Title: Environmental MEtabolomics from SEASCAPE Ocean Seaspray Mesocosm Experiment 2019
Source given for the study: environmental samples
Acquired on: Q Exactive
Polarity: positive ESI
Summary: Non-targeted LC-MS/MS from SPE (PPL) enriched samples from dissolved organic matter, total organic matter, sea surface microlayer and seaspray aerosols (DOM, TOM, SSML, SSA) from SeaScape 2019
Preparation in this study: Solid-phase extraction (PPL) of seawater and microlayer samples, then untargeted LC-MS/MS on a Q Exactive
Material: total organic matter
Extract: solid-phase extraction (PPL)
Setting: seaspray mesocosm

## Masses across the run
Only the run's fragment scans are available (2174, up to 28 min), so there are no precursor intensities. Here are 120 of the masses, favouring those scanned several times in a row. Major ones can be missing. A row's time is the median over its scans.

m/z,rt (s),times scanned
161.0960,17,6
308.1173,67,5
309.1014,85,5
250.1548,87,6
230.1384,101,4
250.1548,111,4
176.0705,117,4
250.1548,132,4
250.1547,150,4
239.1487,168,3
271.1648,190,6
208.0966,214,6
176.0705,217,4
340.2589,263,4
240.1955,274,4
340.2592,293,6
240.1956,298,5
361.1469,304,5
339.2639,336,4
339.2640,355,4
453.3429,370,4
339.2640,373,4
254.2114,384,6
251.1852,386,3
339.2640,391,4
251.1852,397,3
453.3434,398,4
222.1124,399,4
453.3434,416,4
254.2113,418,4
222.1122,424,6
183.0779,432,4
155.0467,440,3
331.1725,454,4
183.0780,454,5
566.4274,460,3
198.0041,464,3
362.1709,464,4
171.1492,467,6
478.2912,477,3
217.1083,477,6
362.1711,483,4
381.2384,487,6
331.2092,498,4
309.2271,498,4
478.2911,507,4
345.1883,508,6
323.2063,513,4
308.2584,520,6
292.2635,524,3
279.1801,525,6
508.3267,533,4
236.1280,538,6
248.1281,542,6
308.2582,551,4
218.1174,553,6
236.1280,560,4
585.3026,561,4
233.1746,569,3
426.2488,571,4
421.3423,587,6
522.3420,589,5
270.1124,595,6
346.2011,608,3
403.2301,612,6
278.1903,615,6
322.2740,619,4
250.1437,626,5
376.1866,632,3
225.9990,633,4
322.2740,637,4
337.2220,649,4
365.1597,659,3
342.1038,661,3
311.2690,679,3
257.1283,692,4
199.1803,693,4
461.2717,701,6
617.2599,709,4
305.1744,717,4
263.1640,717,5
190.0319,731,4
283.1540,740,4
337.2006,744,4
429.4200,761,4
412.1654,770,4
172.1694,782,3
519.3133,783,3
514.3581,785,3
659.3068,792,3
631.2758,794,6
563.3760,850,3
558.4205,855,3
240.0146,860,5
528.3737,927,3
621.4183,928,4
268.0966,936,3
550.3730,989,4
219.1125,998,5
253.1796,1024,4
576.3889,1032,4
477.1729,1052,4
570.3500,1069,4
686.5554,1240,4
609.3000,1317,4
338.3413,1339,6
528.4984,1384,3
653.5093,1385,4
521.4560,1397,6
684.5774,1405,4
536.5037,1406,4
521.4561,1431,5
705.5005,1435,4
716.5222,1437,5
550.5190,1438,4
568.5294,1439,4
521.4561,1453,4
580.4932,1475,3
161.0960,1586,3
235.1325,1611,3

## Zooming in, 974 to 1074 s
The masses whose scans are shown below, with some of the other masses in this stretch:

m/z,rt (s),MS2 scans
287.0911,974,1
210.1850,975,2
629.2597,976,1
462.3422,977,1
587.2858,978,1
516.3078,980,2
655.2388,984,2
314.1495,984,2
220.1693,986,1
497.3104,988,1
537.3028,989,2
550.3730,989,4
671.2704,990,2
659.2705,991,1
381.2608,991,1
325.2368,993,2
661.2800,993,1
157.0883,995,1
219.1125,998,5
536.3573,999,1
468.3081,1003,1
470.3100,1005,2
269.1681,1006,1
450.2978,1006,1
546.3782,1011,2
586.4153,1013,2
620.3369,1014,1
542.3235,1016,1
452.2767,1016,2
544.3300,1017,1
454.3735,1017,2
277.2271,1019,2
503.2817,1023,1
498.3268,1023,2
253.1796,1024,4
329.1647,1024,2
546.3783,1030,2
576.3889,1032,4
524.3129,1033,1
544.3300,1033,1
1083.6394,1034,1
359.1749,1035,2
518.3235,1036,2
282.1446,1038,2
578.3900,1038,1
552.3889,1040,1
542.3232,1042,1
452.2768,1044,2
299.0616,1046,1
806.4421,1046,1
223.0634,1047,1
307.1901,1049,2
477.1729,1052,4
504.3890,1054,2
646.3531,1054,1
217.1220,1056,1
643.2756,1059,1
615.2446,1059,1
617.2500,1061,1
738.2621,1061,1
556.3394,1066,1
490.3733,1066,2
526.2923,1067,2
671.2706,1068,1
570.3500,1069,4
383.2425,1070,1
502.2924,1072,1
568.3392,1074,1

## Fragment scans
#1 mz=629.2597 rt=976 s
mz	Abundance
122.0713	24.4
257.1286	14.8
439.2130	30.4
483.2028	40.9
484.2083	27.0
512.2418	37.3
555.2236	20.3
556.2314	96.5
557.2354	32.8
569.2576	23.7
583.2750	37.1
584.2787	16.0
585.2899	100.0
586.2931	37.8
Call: C34H37N4O8+; most likely C34H36N4O8 as [M+H]+. No structure assigned. This scan alone may not settle the call. Confidence 0.91.
Peak assignments: 122.0713 C6H8N3+; 257.1286 C15H17N2O2+; 439.2130 C27H27N4O2+ (loss of C7H10O6); 483.2028 C28H27N4O4+ (loss of C6H10O4); 484.2083 C25H30N3O7+ (loss of C9H7NO); 512.2418 C32H34NO5+ (loss of C2H3N3O3); 555.2236 C31H31N4O6+ (loss of C3H6O2); 556.2314 C33H34NO7+ (loss of CH3N3O)

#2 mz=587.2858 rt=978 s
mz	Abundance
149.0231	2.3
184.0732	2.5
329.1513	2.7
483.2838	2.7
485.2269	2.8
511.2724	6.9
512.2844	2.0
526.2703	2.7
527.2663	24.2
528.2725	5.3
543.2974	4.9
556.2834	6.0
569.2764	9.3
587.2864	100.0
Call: C33H39N4O6+; most likely C33H38N4O6 as [M+H]+. No structure assigned.

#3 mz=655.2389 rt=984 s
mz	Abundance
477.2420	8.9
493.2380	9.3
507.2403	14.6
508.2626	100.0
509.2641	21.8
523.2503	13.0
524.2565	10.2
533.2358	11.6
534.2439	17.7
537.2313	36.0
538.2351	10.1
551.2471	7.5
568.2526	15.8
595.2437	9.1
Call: Tentative composition C35H35N4O9+. This ion alone may not settle the call.

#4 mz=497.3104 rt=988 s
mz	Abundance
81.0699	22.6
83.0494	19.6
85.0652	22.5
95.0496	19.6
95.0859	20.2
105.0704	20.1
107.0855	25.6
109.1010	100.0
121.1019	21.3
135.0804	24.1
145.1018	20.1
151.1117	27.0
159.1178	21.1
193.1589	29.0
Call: C27H45O8+; most likely C27H44O8 as [M+H]+. No structure assigned. Confidence 0.81.
Peak assignments: 81.0699 C6H9+; 83.0494 C5H7O+; 85.0652 C5H9O+; 95.0496 C6H7O+; 95.0859 C7H11+; 105.0704 C8H9+; 107.0855 C8H11+; 109.1010 C8H13+; 121.1019 C9H13+; 135.0804 C9H11O+; 145.1018 C11H13+; 151.1117 C10H15O+; 193.1589 C13H21O+

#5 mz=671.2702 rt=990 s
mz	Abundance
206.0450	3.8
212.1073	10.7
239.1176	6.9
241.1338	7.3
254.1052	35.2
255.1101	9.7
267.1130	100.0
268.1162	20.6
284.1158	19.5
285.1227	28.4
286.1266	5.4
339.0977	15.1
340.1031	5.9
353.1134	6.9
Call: Tentative composition C36H39N4O9+. Confidence 0.58.
Peak assignments: 212.1073 C14H14NO+; 239.1176 C15H15N2O+; 241.1338 C15H17N2O+; 254.1052 C15H14N2O2+•; 267.1130 C16H15N2O2+; 284.1158 C16H16N2O3+•; 285.1227 C16H17N2O3+; 339.0977 C18H15N2O5+; 353.1134 C19H17N2O5+

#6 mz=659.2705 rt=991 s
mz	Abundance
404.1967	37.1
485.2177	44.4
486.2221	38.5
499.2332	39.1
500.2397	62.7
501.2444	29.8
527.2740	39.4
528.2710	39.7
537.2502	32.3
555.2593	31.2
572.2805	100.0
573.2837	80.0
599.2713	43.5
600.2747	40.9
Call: Tentative composition C35H39N4O9+. This scan alone may not settle the call.

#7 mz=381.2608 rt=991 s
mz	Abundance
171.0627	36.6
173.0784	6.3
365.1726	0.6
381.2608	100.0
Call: Tentative composition C20H38NaO5+. Confidence 0.81.
Peak assignments: 171.0627 C6H12NaO4+; 173.0784 C6H14NaO4+; 381.2608 C20H38NaO5+ (precursor)

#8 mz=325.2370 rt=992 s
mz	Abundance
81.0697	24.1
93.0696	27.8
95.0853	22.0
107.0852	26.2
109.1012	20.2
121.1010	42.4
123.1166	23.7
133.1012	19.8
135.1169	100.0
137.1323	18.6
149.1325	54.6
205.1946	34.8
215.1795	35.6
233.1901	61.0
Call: Probably MG 16:3, C19H32O4, as [M+H]+. Confidence 0.85.
Peak assignments: 81.0697 C6H9+; 93.0696 C7H9+; 95.0853 C7H11+; 107.0852 C8H11+; 109.1012 C8H13+; 121.1010 C9H13+; 123.1166 C9H15+; 133.1012 C10H13+ (loss of C9H20O4); 135.1169 C10H15+ (loss of C9H18O4); 137.1323 C10H17+ (loss of C9H16O4); 149.1325 C11H17+ (loss of C8H16O4); 205.1946 C15H25+ (loss of C4H8O4); 215.1795 C16H23+; 233.1901 C16H25O+ (loss of C3H8O3)

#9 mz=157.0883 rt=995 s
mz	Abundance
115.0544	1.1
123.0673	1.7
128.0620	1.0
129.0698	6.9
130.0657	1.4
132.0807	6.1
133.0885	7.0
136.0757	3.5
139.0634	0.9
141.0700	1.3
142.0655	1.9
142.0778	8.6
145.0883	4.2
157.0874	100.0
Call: Small ions: 142.0655 C10H8N+, 141.0700 C11H9+, 129.0698 C10H9+, 115.0544 C9H7+. No formula scored well. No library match.

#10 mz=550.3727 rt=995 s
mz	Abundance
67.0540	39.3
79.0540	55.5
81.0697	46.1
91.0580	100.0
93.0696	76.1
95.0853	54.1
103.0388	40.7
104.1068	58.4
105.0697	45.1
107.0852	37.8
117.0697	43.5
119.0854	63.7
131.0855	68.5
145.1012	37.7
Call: Tentative composition C31H52NO7+. Confidence 0.76.
Peak assignments: 67.0540 C5H7+; 79.0540 C6H7+; 81.0697 C6H9+; 93.0696 C7H9+; 95.0853 C7H11+; 103.0388 C4H7O3+; 104.1068 C5H14NO+; 105.0697 C8H9+; 107.0852 C8H11+; 117.0697 C9H9+; 119.0854 C9H11+; 131.0855 C10H11+; 145.1012 C11H13+

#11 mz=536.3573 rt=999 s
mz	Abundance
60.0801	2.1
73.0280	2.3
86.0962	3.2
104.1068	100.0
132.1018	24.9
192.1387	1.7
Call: Ranked ion formulas (unconfirmed): C30H50NO7+, score 0.90. The first would be C30H49NO7 as [M+H]+. If C30H50NO7+: assigned ions: 132.1018 C6H14NO2+, 104.1068 C5H14NO+. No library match.

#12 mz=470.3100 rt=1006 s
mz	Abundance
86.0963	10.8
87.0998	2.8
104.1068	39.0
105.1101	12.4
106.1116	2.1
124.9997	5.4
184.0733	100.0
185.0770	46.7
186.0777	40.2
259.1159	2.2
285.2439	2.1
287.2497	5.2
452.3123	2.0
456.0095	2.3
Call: Small ions: 104.1068 C5H14NO+, 86.0963 C5H12N+. Commonly read as 104.1068 (choline), though other structures fit. No formula scored well. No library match.

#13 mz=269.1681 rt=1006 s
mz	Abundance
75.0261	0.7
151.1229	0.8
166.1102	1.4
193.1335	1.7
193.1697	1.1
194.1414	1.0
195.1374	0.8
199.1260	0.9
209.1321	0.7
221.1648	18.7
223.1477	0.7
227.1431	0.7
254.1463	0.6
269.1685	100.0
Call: Tentative composition C14H25N2OS+. Confidence 0.51.
Peak assignments: 151.1229 C9H15N2+ (loss of C5H10OS); 193.1335 C11H17N2O+ (loss of C3H8S); 193.1697 C12H21N2+ (loss of C2H4OS); 199.1260 C10H19N2S+ (loss of C4H6O); 221.1648 C13H21N2O+ (loss of CH4S); 269.1685 C14H25N2OS+ (precursor)

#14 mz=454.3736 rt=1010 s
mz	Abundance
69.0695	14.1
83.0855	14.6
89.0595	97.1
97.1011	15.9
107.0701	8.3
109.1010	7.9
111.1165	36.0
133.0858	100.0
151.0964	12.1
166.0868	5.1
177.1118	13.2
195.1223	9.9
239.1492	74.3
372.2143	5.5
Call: Tentatively CCCCCCCCCCCOCCOCCOCCOCCOCCOCCO or a related isomer (C23H48O7, [M+NH4]+). Confidence 0.53.
Peak assignments: 69.0695 C5H9+; 83.0855 C6H11+; 89.0595 C4H9O2+; 97.1011 C7H13+; 107.0701 C4H11O3+; 109.1010 C8H13+; 111.1165 C8H15+; 133.0858 C6H13O3+; 151.0964 C6H15O4+; 166.0868 C9H12NO2+; 177.1118 C8H17O4+; 195.1223 C8H19O5+; 239.1492 C10H23O6+

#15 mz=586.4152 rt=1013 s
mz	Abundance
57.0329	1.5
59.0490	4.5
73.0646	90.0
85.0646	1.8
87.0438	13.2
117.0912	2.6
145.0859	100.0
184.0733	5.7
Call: C28H60NO11+; most likely C28H56O11 as [M+NH4]+. No structure assigned. Confidence 0.77.
Peak assignments: 59.0490 C3H7O+; 73.0646 C4H9O+; 87.0438 C4H7O2+; 145.0859 C7H13O3+

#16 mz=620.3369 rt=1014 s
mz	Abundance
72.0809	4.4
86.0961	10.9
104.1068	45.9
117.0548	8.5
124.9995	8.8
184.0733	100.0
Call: Small ions: 117.0548 C5H9O3+, 104.1068 C5H14NO+, 86.0961 C5H12N+. Commonly read as 104.1068 (choline), though other structures fit. No formula scored well. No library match.

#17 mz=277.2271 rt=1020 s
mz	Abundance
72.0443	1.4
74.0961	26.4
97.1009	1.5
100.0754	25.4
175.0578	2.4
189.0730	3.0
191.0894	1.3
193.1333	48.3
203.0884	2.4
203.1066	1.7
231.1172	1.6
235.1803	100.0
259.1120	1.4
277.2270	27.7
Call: Tentatively 3-[2,6-di(propan-2-yl)phenyl]-1,1-diethylurea, CCN(CC)C(=O)Nc1c(C(C)C)cccc1C(C)C (C17H28N2O, [M+H]+). Confidence 0.66. Class: Benzene and substituted derivatives.
Peak assignments: 74.0961 C4H12N+; 100.0754 C5H10NO+ (loss of C12H19N); 193.1333 C11H17N2O+ (loss of C6H12); 235.1803 C14H23N2O+ (loss of C3H6); 277.2270 C17H29N2O+ (precursor)
Structure candidates for C17H28N2O [M+H]+, most likely first: 3-[2,6-di(propan-2-yl)phenyl]-1,1-diethylurea, CCN(CC)C(=O)Nc1c(C(C)C)cccc1C(C)C 0.66; not listed 0.34

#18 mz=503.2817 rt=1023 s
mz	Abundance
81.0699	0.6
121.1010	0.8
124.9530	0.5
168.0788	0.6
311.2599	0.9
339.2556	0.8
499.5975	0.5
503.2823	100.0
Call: Tentative composition C23H44NaO10+. This ion alone may not settle the call.

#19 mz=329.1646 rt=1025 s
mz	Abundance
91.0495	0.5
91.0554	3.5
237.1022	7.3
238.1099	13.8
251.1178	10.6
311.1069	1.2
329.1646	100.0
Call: C22H21N2O+; most likely C22H20N2O as [M+H]+. No structure assigned. Confidence 0.89.
Peak assignments: 237.1022 C15H13N2O+ (loss of C7H8); 238.1099 C15H14N2O+•; 251.1178 C16H15N2O+ (loss of C6H6); 329.1646 C22H21N2O+ (precursor)

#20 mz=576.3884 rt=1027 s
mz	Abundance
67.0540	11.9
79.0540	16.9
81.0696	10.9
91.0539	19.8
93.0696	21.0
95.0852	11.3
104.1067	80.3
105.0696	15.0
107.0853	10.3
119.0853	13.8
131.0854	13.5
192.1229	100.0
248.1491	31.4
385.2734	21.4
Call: Tentative composition C33H54NO7+. Confidence 0.82.
Peak assignments: 67.0540 C5H7+; 79.0540 C6H7+; 81.0696 C6H9+; 91.0539 C7H7+; 93.0696 C7H9+; 95.0852 C7H11+; 104.1067 C5H14NO+; 105.0696 C8H9+; 107.0853 C8H11+; 119.0853 C9H11+; 131.0854 C10H11+; 192.1229 C8H18NO4+; 248.1491 C11H22NO5+; 385.2734 C25H37O3+ (loss of C8H17NO4)

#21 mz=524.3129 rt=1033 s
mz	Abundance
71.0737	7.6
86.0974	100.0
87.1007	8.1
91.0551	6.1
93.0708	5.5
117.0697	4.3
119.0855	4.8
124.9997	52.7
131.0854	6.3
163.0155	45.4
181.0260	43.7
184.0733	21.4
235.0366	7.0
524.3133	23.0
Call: Tentative composition C28H47NO6P+. Confidence 0.61.
Peak assignments: 91.0551 C7H7+; 117.0697 C9H9+; 119.0855 C9H11+; 124.9997 C2H6O4P+; 131.0854 C10H11+; 163.0155 C5H8O4P+; 181.0260 C5H10O5P+; 184.0733 C5H15NO4P+; 235.0366 C8H12O6P+; 524.3133 C28H47NO6P+ (precursor)

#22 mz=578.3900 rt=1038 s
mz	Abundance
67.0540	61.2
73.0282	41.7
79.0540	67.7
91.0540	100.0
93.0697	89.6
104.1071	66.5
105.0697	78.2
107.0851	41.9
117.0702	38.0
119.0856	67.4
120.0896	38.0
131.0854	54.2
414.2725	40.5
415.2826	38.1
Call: Small ions: 131.0854 C10H11+, 119.0856 C9H11+, 117.0702 C9H9+, 107.0851 C8H11+, 105.0697 C8H9+, 104.1071 C5H14NO+, 93.0697 C7H9+, 91.0540 C7H7+, 79.0540 C6H7+, 73.0282 C3H5O2+, 67.0540 C5H7+. Commonly read as 104.1071 (choline), 91.0540 (benzyl or tropylium), though other structures fit. No formula scored well. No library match.

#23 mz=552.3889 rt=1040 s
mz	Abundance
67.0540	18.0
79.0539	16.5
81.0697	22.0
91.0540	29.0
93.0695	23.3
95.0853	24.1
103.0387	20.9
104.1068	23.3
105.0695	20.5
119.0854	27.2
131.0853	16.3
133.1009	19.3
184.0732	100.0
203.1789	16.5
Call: Small ions: 133.1009 C10H13+, 131.0853 C10H11+, 119.0854 C9H11+, 105.0695 C8H9+, 104.1068 C5H14NO+, 103.0387 C4H7O3+, 95.0853 C7H11+, 93.0695 C7H9+, 91.0540 C7H7+, 81.0697 C6H9+, 79.0539 C6H7+, 67.0540 C5H7+. Commonly read as 104.1068 (choline), 91.0540 (benzyl or tropylium), though other structures fit. No formula scored well. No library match.

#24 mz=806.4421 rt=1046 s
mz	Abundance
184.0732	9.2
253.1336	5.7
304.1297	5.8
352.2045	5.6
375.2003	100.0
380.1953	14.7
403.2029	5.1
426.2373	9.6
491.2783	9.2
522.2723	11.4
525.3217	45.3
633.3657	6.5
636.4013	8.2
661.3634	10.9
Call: Tentative composition C40H61N7NaO9+. This scan alone may not settle the call. Confidence 0.72.
Peak assignments: 253.1336 C16H17N2O+; 352.2045 C26H26N+; 403.2029 C28H28NaO+; 522.2723 C31H37N3NaO3+; 661.3634 C31H52N5NaO9+•

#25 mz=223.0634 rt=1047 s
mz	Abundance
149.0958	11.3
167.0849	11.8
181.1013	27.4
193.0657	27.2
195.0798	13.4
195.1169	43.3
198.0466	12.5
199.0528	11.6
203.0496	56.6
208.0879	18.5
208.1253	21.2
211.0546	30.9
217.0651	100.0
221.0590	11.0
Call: No formula scored well. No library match.

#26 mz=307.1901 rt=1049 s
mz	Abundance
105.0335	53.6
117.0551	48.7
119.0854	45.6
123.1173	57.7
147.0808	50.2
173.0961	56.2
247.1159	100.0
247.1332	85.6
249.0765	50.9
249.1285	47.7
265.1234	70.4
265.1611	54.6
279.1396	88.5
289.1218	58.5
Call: Tentative composition C18H27O4+.

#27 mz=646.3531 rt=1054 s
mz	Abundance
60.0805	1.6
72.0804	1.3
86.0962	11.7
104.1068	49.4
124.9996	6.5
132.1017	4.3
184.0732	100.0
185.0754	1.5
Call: Small ions: 104.1068 C5H14NO+, 86.0962 C5H12N+. Commonly read as 104.1068 (choline), though other structures fit. No formula scored well. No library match.

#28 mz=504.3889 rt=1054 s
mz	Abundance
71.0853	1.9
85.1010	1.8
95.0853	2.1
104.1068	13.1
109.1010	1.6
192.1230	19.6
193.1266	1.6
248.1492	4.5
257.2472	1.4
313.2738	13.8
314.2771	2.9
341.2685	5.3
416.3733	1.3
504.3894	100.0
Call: Ranked ion formulas (unconfirmed): C27H54NO7+, score 0.81. If C27H54NO7+: fragment formulas: 416.3733 C24H50NO4+, 341.2685 C20H37O4+, 313.2738 C19H37O3+, 257.2472 C16H33O2+, 248.1492 C11H22NO5+, 192.1230 C8H18NO4+, 109.1010 C8H13+, 95.0853 C7H11+, 85.1010 C6H13+, 71.0853 C5H11+. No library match.

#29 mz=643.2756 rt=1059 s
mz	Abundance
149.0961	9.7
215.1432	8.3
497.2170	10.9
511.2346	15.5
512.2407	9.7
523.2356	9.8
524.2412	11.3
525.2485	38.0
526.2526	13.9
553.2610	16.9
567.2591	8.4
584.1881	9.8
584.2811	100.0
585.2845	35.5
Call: Tentative composition C35H39N4O8+. This scan alone may not settle the call.

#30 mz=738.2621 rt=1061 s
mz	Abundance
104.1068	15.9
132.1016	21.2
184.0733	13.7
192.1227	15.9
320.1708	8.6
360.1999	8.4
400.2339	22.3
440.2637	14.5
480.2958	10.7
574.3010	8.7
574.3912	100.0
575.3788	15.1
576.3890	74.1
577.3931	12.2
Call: Small ions: 132.1016 C6H14NO2+, 104.1068 C5H14NO+. Commonly read as 104.1068 (choline), though other structures fit. No formula scored well. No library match.

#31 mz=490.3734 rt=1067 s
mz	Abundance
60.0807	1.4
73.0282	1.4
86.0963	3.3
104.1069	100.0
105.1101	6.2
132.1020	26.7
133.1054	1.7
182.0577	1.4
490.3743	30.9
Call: [M+H]+ of C26H51NO7; probably LDGCC 16:0, CCCCCCCCCCCCCCCC(=O)OCC(O)COC(OCC[N+](C)(C)C)C(=O)[O-] or a near isomer. Confidence 0.84.
Peak assignments: 104.1069 C5H14NO+; 132.1020 C6H14NO2+; 490.3743 C26H52NO7+ (precursor)

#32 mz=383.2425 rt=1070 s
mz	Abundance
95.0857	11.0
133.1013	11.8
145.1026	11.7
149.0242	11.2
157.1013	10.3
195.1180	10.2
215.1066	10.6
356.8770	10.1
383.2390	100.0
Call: Tentative composition C21H35O6+. Confidence 0.51.
Peak assignments: 95.0857 C7H11+; 133.1013 C10H13+; 149.0242 C8H5O3+; 157.1013 C12H13+; 383.2390 C21H35O6+ (precursor)
Structure candidates for C21H34O6 [M+H]+, most likely first: Sarcostin, CC(O)C1(O)CCC2(O)C3(O)CC=C4CC(O)CCC4(C)C3CC(O)C12C 0.27; CC12CCC(O)CC1C(O)CC1C2C(=O)CC2(C)C1CCC2(O)C(O)CO 0.07; not listed 0.66

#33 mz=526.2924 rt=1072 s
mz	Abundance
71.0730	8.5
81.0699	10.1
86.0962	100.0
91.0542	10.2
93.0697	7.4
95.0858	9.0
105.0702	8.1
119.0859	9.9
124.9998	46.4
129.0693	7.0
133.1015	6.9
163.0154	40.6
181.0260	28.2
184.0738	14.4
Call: Tentative composition C27H45NO7P+. Confidence 0.78. Class: Glycerophospholipids.
Peak assignments: 81.0699 C6H9+; 86.0962 C5H12N+; 91.0542 C7H7+; 93.0697 C7H9+; 95.0858 C7H11+; 105.0702 C8H9+; 119.0859 C9H11+; 124.9998 C2H6O4P+; 129.0693 C10H9+; 133.1015 C10H13+; 163.0154 C5H8O4P+; 181.0260 C5H10O5P+; 184.0738 C5H15NO4P+

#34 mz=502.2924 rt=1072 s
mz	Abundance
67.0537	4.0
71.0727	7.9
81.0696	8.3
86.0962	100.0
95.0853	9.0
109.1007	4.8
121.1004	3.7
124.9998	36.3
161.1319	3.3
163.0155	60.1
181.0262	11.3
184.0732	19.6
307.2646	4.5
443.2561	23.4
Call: C25H45NO7P+; most likely C25H44NO7P as [M+H]+. No structure assigned. Confidence 0.80. Class: Glycerophospholipids.
Peak assignments: 81.0696 C6H9+; 86.0962 C5H12N+; 95.0853 C7H11+; 109.1007 C8H13+; 124.9998 C2H6O4P+; 163.0155 C5H8O4P+; 181.0262 C5H10O5P+; 184.0732 C5H15NO4P+; 443.2561 C23H40O6P+ (loss of C2H5NO)
Structure candidates for C25H44NO7P [M+H]+, most likely first: C[N+](C)(C)CCOP(=O)([O-])OCC(O)COC(=O)CCCCCCCCCCc1ccccc1 (in silico) 0.08; not listed 0.92

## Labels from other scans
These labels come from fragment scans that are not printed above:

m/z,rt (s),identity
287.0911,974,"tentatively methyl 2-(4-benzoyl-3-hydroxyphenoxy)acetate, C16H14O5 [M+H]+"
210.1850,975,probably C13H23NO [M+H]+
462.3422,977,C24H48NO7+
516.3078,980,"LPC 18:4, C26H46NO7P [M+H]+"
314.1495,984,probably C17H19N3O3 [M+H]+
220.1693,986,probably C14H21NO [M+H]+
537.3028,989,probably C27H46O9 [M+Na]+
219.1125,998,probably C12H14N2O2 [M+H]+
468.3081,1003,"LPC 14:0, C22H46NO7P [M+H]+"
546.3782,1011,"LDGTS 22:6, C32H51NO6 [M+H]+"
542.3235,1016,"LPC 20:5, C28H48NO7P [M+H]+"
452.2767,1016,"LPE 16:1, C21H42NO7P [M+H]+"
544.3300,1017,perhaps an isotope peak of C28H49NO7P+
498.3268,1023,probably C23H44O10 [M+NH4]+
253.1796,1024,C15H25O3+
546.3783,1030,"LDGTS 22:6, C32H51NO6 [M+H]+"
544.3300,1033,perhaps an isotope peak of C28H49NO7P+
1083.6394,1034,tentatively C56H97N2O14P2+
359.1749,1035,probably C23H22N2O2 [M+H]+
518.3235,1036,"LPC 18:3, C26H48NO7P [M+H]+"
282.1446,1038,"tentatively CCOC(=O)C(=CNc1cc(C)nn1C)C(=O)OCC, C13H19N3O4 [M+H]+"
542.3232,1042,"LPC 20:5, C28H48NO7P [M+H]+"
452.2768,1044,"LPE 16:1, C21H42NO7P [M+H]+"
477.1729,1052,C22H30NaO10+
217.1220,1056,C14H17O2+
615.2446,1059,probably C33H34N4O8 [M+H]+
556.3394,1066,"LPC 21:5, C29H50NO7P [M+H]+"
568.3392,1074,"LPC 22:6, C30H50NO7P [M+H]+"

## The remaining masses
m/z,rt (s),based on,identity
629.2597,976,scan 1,probably C34H36N4O8 [M+H]+
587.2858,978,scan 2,probably C33H38N4O6 [M+H]+
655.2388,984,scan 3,tentatively C35H35N4O9+
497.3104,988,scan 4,probably C27H44O8 [M+H]+
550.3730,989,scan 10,tentatively C31H52NO7+
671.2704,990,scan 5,tentatively C36H39N4O9+
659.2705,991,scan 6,tentatively C35H39N4O9+
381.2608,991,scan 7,tentatively C20H38NaO5+
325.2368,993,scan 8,"likely MG 16:3, C19H32O4 [M+H]+"
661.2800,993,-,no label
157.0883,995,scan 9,no label
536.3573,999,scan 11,no label
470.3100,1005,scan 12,no label
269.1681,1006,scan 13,tentatively C14H25N2OS+
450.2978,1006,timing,probably [M+H-H2O]+ of the molecule that gives 468.3081 (LPC 14:0)
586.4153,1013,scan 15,probably C28H56O11 [M+NH4]+
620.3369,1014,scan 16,no label
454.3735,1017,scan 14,"tentatively CCCCCCCCCCCOCCOCCOCCOCCOCCOCCO or an isomer, C23H48O7 [M+NH4]+, usually a lab contaminant"
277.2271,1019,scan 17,"tentatively 3-[2,6-di(propan-2-yl)phenyl]-1,1-diethylurea, C17H28N2O [M+H]+"
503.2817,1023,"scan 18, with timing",probably [M+Na]+ of the molecule that gives 498.3268 (C23H44O10)
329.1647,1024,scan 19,probably C22H20N2O [M+H]+
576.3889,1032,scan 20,tentatively C33H54NO7+
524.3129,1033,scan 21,tentatively C28H47NO6P+
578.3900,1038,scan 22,no label
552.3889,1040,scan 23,no label
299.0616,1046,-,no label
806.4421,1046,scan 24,tentatively C40H61N7NaO9+
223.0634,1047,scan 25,no label
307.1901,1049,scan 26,tentatively C18H27O4+
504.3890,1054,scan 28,no label
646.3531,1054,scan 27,no label
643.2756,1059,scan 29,tentatively C35H39N4O8+
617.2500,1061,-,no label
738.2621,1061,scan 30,no label
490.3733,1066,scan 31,"likely LDGCC 16:0 or an isomer, C26H51NO7 [M+H]+"
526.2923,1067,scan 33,tentatively C27H45NO7P+
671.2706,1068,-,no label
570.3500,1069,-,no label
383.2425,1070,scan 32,tentatively C21H35O6+
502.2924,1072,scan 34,probably C25H44NO7P [M+H]+

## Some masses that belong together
- At 1003 s, 2 masses probably come from one molecule, LPC 14:0 (C22H46NO7P): 468.3081 [M+H]+ and 450.2978 [M+H-H2O]+.
- At 1023 s, 2 masses probably come from one molecule, C23H44O10: 498.3268 [M+NH4]+ and 503.2817 [M+Na]+.